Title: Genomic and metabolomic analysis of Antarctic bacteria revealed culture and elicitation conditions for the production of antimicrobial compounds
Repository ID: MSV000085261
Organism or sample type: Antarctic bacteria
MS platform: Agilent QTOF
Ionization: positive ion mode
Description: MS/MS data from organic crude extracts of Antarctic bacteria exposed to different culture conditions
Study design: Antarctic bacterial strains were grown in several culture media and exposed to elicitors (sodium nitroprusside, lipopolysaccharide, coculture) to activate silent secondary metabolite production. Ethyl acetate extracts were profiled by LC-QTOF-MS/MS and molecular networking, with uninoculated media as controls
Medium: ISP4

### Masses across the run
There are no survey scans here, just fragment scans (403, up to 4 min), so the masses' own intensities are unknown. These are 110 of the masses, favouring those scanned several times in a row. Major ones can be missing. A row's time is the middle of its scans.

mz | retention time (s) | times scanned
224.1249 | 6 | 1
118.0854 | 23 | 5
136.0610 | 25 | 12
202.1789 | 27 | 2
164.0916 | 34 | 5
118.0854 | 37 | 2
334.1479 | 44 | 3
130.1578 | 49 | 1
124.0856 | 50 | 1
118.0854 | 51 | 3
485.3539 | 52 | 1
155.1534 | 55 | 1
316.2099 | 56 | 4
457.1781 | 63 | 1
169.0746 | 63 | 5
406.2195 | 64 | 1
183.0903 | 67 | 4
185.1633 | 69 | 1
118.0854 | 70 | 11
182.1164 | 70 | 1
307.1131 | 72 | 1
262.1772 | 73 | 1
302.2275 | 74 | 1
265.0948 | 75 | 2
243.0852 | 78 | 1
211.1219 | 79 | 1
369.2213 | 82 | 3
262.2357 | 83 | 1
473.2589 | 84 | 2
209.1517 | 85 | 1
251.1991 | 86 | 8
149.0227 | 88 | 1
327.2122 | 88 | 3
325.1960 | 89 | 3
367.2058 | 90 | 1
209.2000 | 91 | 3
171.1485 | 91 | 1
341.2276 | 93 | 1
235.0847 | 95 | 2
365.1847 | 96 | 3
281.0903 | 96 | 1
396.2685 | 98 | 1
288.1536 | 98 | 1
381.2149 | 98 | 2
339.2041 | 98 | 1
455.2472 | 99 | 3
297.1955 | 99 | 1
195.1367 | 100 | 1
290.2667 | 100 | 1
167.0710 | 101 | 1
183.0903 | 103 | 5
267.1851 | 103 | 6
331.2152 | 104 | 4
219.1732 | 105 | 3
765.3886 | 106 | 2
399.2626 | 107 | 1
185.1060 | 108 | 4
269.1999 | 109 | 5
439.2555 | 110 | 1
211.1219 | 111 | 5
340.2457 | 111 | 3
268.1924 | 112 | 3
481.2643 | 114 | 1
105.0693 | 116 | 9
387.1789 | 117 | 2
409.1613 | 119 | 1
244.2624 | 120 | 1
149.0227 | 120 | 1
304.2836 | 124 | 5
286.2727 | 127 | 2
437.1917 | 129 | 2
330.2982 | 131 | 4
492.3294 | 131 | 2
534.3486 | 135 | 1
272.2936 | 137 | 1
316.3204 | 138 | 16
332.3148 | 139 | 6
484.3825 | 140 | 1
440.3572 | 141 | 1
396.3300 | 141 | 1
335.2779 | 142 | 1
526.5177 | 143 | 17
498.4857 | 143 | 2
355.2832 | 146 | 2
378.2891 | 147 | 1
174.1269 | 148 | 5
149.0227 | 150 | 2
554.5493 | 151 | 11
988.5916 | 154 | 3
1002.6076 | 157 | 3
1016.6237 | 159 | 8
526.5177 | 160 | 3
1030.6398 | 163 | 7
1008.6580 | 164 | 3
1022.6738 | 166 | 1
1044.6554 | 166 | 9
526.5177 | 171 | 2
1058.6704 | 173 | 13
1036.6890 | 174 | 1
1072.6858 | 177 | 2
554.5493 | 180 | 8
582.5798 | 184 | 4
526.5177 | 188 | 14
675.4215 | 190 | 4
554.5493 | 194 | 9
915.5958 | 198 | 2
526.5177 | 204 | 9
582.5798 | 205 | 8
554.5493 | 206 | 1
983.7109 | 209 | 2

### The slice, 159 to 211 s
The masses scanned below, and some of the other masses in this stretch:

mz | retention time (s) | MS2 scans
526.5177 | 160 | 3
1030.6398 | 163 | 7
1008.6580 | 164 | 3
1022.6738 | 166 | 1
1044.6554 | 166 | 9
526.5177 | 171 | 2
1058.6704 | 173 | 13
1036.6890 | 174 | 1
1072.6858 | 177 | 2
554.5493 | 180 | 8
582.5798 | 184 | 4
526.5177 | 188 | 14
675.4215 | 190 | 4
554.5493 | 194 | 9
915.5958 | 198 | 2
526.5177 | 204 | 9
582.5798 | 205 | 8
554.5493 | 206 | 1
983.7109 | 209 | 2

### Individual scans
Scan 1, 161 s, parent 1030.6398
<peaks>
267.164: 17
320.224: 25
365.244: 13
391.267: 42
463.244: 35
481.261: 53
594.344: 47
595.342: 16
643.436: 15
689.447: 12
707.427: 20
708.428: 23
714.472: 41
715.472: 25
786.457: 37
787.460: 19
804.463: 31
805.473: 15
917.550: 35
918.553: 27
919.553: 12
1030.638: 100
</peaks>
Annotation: Ion formula probably C51H89N7NaO13+.
Peak assignments:
- 1030.638 C51H89N7NaO13+ precursor
- 267.164 C9H23N4O5+

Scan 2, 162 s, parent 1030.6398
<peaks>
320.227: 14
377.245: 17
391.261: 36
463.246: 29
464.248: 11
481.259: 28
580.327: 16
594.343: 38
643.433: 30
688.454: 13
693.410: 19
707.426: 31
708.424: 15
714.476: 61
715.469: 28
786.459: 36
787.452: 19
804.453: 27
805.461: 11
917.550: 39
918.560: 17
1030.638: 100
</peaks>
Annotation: Ion C51H89N7NaO13+, likely [M+Na]+ of C51H89N7O13; structure open.
Ranked candidates for C51H89N7O13 [M+Na]+:
- 4% Surfactin A, CC(C)CCCCCCCC1CC(=O)NC(CCC(=O)O)C(=O)NC(CC(C)C)C(=O)NC(CC(C)C)C(=O)NC(C(C)C)C(=O)NC(CC(=O)O)C(=O)NC(CC(C)C)C(=O)NC(CC(C)C)C(=O)O1
- 4% CCC(C)C1NC(=O)C(CC(C)C)NC(=O)C(CC(=O)O)NC(=O)C(C(C)C)NC(=O)C(CC(C)C)NC(=O)C(CC(C)C)NC(=O)C(CCC(=O)O)NC(=O)CC(CCCCCCCC(C)C)OC1=O
- 3% Gageostatin C, CCC(C)CC(C)CCCC=CC(=O)NC(CCC(=O)O)C(=O)NC(CC(C)C)C(=O)NC(CC(C)C)C(=O)NC(C(=O)NC(CC(=O)O)C(=O)NC(CC(C)C)C(=O)NC(CC(C)C)C(=O)O)C(C)C
- 89% not listed

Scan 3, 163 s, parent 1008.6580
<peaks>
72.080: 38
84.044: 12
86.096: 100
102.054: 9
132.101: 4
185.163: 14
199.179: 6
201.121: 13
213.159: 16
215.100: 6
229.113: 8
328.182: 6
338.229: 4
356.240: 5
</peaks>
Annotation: Elutes with scan 2, and together they fit one molecule, C51H89N7O13, as [M+Na]+ there and [M+H]+ here. The ion is then C51H90N7O13+.
Ranked candidates for C51H89N7O13 [M+H]+:
- 27% CC(C)CCCCCCCCC1CC(=O)NC(CCC(=O)O)C(=O)NC(CC(C)C)C(=O)NC(CC(C)C)C(=O)NC(C(C)C)C(=O)NC(CC(=O)O)C(=O)NC(CC(C)C)C(=O)NC(C(C)C)C(=O)O1
- 5% CCCCCCCCCCCC1CC(=O)NC(CCC(=O)O)C(=O)NC(CC(C)C)C(=O)NC(CC(C)C)C(=O)NC(C(C)C)C(=O)NC(CC(=O)O)C(=O)NC(CC(C)C)C(=O)NC(C(C)C)C(=O)O1 (in silico)
- 4% CCC(C)CCCCCCCC1CC(=O)NC(CCC(=O)O)C(=O)NC(CC(C)C)C(=O)NC(CC(C)C)C(=O)NC(C(C)C)C(=O)NC(CC(=O)O)C(=O)NC(CC(C)C)C(=O)NC(C(C)C)C(=O)O1
- 64% not listed
Peak assignments:
- 229.113 C5H17N4O6+
- 213.159 C11H21N2O2+
- 199.179 C11H23N2O+
- 185.163 C10H21N2O+
- 132.101 C6H14NO2+
- 102.054 C4H8NO2+
- 86.096 C5H12N+
- 84.044 C4H6NO+
- 72.080 C4H10N+

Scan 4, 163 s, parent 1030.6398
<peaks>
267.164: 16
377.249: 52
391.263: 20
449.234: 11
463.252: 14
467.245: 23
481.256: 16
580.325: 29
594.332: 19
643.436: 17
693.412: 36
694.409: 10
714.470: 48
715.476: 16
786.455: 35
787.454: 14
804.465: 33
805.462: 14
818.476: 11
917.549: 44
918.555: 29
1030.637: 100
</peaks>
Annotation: Tentatively Digyalipopeptide A, CC(C)CCCCCCCCCC1CC(=O)NC(CCC(=O)O)C(=O)NC(C(C)C)C(=O)NC(CC(=O)O)C(=O)NC(CC(C)C)C(=O)NC(C(C)C)C(=O)NC(CC(C)C)C(=O)NC(C(C)C)C(=O)O1 or a related isomer (C51H89N7O13, [M+Na]+).
Peak assignments:
- 1030.637 C51H89N7NaO13+ precursor
- 267.164 C9H23N4O5+

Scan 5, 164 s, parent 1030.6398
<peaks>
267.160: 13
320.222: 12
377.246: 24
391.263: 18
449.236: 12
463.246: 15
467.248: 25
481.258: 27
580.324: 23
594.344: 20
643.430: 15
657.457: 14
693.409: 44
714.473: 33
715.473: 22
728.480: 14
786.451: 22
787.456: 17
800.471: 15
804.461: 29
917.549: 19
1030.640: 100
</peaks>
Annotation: Tentatively Digyalipopeptide A, CC(C)CCCCCCCCCC1CC(=O)NC(CCC(=O)O)C(=O)NC(C(C)C)C(=O)NC(CC(=O)O)C(=O)NC(CC(C)C)C(=O)NC(C(C)C)C(=O)NC(CC(C)C)C(=O)NC(C(C)C)C(=O)O1 or a related isomer (C51H89N7O13, [M+Na]+).
Peak assignments:
- 1030.640 C51H89N7NaO13+ precursor
- 320.222 C19H30NO3+

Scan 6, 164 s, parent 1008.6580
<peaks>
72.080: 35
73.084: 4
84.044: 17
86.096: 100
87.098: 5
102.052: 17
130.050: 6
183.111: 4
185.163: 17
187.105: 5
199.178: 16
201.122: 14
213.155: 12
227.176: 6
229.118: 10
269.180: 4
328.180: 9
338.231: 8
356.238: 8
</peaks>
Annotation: Elutes with scan 4, and together they fit one molecule, C51H89N7O13, as [M+Na]+ there and [M+H]+ here. That would make the ion C51H90N7O13+.
Ranked candidates for C51H89N7O13 [M+H]+:
- 27% CC(C)CCCCCCCCC1CC(=O)NC(CCC(=O)O)C(=O)NC(CC(C)C)C(=O)NC(CC(C)C)C(=O)NC(C(C)C)C(=O)NC(CC(=O)O)C(=O)NC(CC(C)C)C(=O)NC(C(C)C)C(=O)O1
- 5% CCCCCCCCCCCC1CC(=O)NC(CCC(=O)O)C(=O)NC(CC(C)C)C(=O)NC(CC(C)C)C(=O)NC(C(C)C)C(=O)NC(CC(=O)O)C(=O)NC(CC(C)C)C(=O)NC(C(C)C)C(=O)O1 (in silico)
- 4% CCC(C)CCCCCCCC1CC(=O)NC(CCC(=O)O)C(=O)NC(CC(C)C)C(=O)NC(CC(C)C)C(=O)NC(C(C)C)C(=O)NC(CC(=O)O)C(=O)NC(CC(C)C)C(=O)NC(C(C)C)C(=O)O1
- 64% not listed
Peak assignments:
- 269.180 C9H25N4O5+
- 227.176 C12H23N2O2+
- 201.122 C9H17N2O3+
- 185.163 C10H21N2O+
- 183.111 C9H15N2O2+
- 130.050 C5H8NO3+
- 86.096 C5H12N+
- 84.044 C4H6NO+
- 72.080 C4H10N+

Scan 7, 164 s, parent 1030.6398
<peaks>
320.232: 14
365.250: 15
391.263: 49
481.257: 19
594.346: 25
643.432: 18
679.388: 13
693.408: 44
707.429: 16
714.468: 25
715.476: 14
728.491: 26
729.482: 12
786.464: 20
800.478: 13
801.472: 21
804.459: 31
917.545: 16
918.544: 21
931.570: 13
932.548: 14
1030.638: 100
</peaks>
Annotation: Ion formula probably C51H89N7NaO13+.

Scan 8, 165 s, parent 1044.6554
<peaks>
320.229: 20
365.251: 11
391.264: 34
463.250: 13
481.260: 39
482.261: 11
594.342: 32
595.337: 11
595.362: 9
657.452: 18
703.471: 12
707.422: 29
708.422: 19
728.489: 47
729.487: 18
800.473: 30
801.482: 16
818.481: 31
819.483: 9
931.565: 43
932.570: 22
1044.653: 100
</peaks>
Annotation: Likely Surfactin B, CC(C)CCCCCCCCC1CC(=O)NC(CCC(=O)O)C(=O)NC(CC(C)C)C(=O)NC(CC(C)C)C(=O)NC(C(C)C)C(=O)NC(CC(=O)O)C(=O)NC(CC(C)C)C(=O)NC(CC(C)C)C(=O)O1 or a close isomer (C52H91N7O13, [M+Na]+). Class: Peptidomimetics.

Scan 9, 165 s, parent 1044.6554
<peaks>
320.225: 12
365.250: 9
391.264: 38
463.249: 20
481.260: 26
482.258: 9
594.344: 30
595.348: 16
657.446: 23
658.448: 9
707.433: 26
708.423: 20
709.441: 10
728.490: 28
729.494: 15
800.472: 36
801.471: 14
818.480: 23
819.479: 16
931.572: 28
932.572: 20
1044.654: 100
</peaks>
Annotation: Ion C52H91N7NaO13+, likely [M+Na]+ of C52H91N7O13; structure open.
Ranked candidates for C52H91N7O13 [M+Na]+:
- 9% CCC(C)C1NC(=O)C(CC(C)C)NC(=O)C(CC(=O)O)NC(=O)C(C(C)C)NC(=O)C(CC(C)C)NC(=O)C(CC(C)C)NC(=O)C(CCC(=O)O)NC(=O)CC(CCCCCCCCC(C)C)OC1=O
- 6% CCC(C)CCCCCCCC1CC(=O)NC(CCC(=O)O)C(=O)NC(CC(C)C)C(=O)NC(CC(C)C)C(=O)NC(C(C)C)C(=O)NC(CC(=O)O)C(=O)NC(CC(C)C)C(=O)NC(CC(C)C)C(=O)O1
- 4% Surfactin B, CC(C)CCCCCCCCC1CC(=O)NC(CCC(=O)O)C(=O)NC(CC(C)C)C(=O)NC(CC(C)C)C(=O)NC(C(C)C)C(=O)NC(CC(=O)O)C(=O)NC(CC(C)C)C(=O)NC(CC(C)C)C(=O)O1
- 81% not listed
Peak assignments:
- 1044.654 C52H91N7NaO13+ precursor
- 320.225 C13H30N5O4+

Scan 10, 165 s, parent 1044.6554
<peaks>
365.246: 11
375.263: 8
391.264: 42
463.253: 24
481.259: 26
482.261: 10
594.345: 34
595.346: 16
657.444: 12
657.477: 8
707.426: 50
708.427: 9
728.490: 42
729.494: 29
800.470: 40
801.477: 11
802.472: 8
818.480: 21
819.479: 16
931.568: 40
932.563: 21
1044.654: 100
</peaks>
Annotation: Ion C52H91N7NaO13+, likely [M+Na]+ of C52H91N7O13; structure open.
Ranked candidates for C52H91N7O13 [M+Na]+:
- 9% CCC(C)C1NC(=O)C(CC(C)C)NC(=O)C(CC(=O)O)NC(=O)C(C(C)C)NC(=O)C(CC(C)C)NC(=O)C(CC(C)C)NC(=O)C(CCC(=O)O)NC(=O)CC(CCCCCCCCC(C)C)OC1=O
- 6% CCC(C)CCCCCCCC1CC(=O)NC(CCC(=O)O)C(=O)NC(CC(C)C)C(=O)NC(CC(C)C)C(=O)NC(C(C)C)C(=O)NC(CC(=O)O)C(=O)NC(CC(C)C)C(=O)NC(CC(C)C)C(=O)O1
- 4% Surfactin B, CC(C)CCCCCCCCC1CC(=O)NC(CCC(=O)O)C(=O)NC(CC(C)C)C(=O)NC(CC(C)C)C(=O)NC(C(C)C)C(=O)NC(CC(=O)O)C(=O)NC(CC(C)C)C(=O)NC(CC(C)C)C(=O)O1
- 81% not listed

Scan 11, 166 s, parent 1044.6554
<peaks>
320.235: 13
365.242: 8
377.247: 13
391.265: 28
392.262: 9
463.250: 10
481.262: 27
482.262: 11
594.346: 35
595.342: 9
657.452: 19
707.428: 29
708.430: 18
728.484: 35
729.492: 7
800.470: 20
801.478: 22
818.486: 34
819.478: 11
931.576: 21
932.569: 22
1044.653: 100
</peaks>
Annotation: Likely Surfactin B, CC(C)CCCCCCCCC1CC(=O)NC(CCC(=O)O)C(=O)NC(CC(C)C)C(=O)NC(CC(C)C)C(=O)NC(C(C)C)C(=O)NC(CC(=O)O)C(=O)NC(CC(C)C)C(=O)NC(CC(C)C)C(=O)O1 or a close isomer (C52H91N7O13, [M+Na]+). Class: Peptidomimetics.

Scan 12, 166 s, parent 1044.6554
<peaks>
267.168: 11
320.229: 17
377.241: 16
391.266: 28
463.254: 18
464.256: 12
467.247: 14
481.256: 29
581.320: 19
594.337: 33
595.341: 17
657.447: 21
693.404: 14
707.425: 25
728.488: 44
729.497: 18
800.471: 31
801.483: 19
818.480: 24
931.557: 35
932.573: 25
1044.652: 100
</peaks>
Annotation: Ion C52H91N7NaO13+, likely [M+Na]+ of C52H91N7O13; structure open.
Ranked candidates for C52H91N7O13 [M+Na]+:
- 9% CCC(C)C1NC(=O)C(CC(C)C)NC(=O)C(CC(=O)O)NC(=O)C(C(C)C)NC(=O)C(CC(C)C)NC(=O)C(CC(C)C)NC(=O)C(CCC(=O)O)NC(=O)CC(CCCCCCCCC(C)C)OC1=O
- 6% CCC(C)CCCCCCCC1CC(=O)NC(CCC(=O)O)C(=O)NC(CC(C)C)C(=O)NC(CC(C)C)C(=O)NC(C(C)C)C(=O)NC(CC(=O)O)C(=O)NC(CC(C)C)C(=O)NC(CC(C)C)C(=O)O1
- 4% Surfactin B, CC(C)CCCCCCCCC1CC(=O)NC(CCC(=O)O)C(=O)NC(CC(C)C)C(=O)NC(CC(C)C)C(=O)NC(C(C)C)C(=O)NC(CC(=O)O)C(=O)NC(CC(C)C)C(=O)NC(CC(C)C)C(=O)O1
- 81% not listed

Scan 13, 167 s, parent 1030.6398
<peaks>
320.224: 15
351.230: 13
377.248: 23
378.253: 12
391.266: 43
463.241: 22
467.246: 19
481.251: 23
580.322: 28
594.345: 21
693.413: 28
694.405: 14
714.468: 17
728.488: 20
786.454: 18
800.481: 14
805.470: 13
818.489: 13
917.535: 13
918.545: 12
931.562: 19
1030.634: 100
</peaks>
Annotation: Ion formula probably C51H89N7NaO13+.

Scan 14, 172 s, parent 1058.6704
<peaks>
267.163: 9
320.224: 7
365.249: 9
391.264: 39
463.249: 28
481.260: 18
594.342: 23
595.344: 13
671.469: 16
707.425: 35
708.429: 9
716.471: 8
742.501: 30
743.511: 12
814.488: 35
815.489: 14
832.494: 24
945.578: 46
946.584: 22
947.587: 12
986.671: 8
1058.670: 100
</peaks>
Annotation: Tentatively CC(C)CCCCCCCCCCC1OC(=O)C(CC(C)C)NC(=O)C(CC(C)C)NC(=O)C(CC(=O)O)NC(=O)C(C(C)C)NC(=O)C(CC(C)C)NC(=O)C(CC(C)C)NC(=O)C(CCC(=O)O)NC1=O or a related isomer (C53H93N7O13, [M+Na]+).
Peak assignments:
- 1058.670 C53H93N7NaO13+ precursor
- 267.163 C9H23N4O5+

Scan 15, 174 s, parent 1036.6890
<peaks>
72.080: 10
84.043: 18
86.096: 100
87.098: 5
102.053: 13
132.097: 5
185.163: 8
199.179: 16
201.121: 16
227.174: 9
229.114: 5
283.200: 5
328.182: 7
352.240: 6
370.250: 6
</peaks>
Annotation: Appears at about the same time as scan 14, and the two masses fit one molecule, C53H93N7O13, as [M+Na]+ there and [M+H]+ here. So this ion is probably C53H94N7O13+.
Peak assignments:
- 283.200 C15H27N2O3+
- 229.114 C5H17N4O6+
- 227.174 C12H23N2O2+
- 199.179 C11H23N2O+
- 86.096 C5H12N+
- 84.043 C4H6NO+
- 72.080 C4H10N+

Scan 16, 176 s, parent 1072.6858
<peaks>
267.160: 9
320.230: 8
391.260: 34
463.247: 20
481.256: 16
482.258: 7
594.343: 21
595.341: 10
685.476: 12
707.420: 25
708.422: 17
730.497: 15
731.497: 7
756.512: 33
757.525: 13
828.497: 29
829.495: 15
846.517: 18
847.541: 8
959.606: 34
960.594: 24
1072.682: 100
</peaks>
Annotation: Ion formula probably C54H95N7NaO13+. Class: Peptidomimetics.

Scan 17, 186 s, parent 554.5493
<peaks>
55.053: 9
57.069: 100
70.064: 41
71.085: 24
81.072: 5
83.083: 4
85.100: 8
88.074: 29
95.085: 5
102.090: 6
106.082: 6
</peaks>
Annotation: Ion formula probably C35H72NO3+.
Peak assignments:
- 95.085 C7H11+
- 85.100 C6H13+
- 71.085 C5H11+
- 57.069 C4H9+
- 55.053 C4H7+

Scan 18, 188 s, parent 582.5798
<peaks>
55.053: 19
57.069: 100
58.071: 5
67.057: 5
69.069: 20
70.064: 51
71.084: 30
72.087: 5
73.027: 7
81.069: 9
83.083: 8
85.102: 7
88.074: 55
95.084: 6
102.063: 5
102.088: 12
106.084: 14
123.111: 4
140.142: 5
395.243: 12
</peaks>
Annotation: Tentative formulas, best first: C37H76NO3+, score 0.77. If right, neutral C37H75NO3, [M+H]+. Assuming C37H76NO3+: assigned ions: 140.142 C9H18N+, 95.084 C7H11+, 88.074 C4H10NO+, 85.102 C6H13+, 81.069 C6H9+, 71.084 C5H11+, 70.064 C4H8N+, 69.069 C5H9+, 57.069 C4H9+, 55.053 C4H7+.

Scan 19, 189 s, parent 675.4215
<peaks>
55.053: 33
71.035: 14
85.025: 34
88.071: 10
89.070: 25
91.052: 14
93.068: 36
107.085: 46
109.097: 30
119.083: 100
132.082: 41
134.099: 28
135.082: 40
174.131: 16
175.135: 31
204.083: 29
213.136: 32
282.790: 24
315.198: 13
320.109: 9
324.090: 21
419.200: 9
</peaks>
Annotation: Low-mass fragments fit 107.085 C8H11+, 89.070 C3H9N2O+, 55.053 C4H7+.

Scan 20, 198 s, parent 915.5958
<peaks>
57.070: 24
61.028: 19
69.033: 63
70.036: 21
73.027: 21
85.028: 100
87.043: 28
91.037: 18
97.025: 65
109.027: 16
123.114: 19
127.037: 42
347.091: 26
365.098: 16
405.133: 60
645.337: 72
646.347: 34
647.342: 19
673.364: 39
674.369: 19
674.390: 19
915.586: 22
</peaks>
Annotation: Low-mass fragments fit 91.037 C3H7O3+, 87.043 C4H7O2+, 73.027 C3H5O2+, 61.028 C2H5O2+, 57.070 C4H9+.

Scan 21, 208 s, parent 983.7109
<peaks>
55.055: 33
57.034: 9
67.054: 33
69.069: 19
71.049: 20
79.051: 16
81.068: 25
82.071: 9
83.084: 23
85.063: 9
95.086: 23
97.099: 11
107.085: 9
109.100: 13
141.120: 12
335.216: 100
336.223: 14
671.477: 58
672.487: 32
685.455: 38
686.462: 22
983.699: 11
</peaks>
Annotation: Ion formula probably C57H100NaO11+.
Peak assignments:
- 685.455 C37H65O11+
- 335.216 C18H32NaO4+
- 107.085 C8H11+
- 97.099 C7H13+
- 95.086 C7H11+
- 85.063 C5H9O+
- 83.084 C6H11+
- 71.049 C4H7O+
- 69.069 C5H9+
- 67.054 C5H7+
- 57.034 C3H5O+
- 55.055 C4H7+

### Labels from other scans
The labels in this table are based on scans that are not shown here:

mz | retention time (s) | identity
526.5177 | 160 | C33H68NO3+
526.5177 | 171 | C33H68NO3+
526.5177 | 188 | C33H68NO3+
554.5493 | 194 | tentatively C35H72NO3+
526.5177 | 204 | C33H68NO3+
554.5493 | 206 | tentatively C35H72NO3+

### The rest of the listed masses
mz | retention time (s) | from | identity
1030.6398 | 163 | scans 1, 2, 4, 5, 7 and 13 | tentatively Digyalipopeptide A or an isomer, C51H89N7O13 [M+Na]+
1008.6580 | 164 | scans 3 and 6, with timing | probably [M+H]+ of the molecule that gives 1030.6398 (tentatively Digyalipopeptide A or an isomer)
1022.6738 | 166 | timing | probably [M+H]+ of the molecule that gives 1044.6554 (likely Surfactin B or an isomer)
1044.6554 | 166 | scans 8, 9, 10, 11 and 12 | likely Surfactin B or an isomer, C52H91N7O13 [M+Na]+
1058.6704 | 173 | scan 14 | tentatively CC(C)CCCCCCCCCCC1OC(=O)C(CC(C)C)NC(=O)C(CC(C)C)NC(=O)C(CC(=O)O)NC(=O)C(C(C)C)NC(=O)C(CC(C)C)NC(=O)C(CC(C)C)NC(=O)C(CCC(=O)O)NC1=O or an isomer, C53H93N7O13 [M+Na]+
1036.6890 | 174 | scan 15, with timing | probably [M+H]+ of the molecule that gives 1058.6704 (C53H93N7O13)
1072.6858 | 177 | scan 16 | tentatively C54H95N7NaO13+
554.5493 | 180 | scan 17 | tentatively C35H72NO3+
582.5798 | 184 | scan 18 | unassigned
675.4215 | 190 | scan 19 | unassigned
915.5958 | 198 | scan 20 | unassigned
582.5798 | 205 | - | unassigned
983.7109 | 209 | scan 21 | tentatively C57H100NaO11+

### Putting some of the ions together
- At 163 s, 2 masses probably come from one molecule, tentatively Digyalipopeptide A or an isomer (C51H89N7O13): 1030.6398 [M+Na]+ and 1008.6580 [M+H]+.
- At 166 s, 2 masses probably come from one molecule, likely Surfactin B or an isomer (C52H91N7O13): 1044.6554 [M+Na]+ and 1022.6738 [M+H]+.
- At 173 s, 2 masses probably come from one molecule, tentatively CC(C)CCCCCCCCCCC1OC(=O)C(CC(C)C)NC(=O)C(CC(C)C)NC(=O)C(CC(=O)O)NC(=O)C(C(C)C)NC(=O)C(CC(C)C)NC(=O)C(CC(C)C)NC(=O)C(CCC(=O)O)NC1=O or an isomer (C53H93N7O13): 1058.6704 [M+Na]+ and 1036.6890 [M+H]+.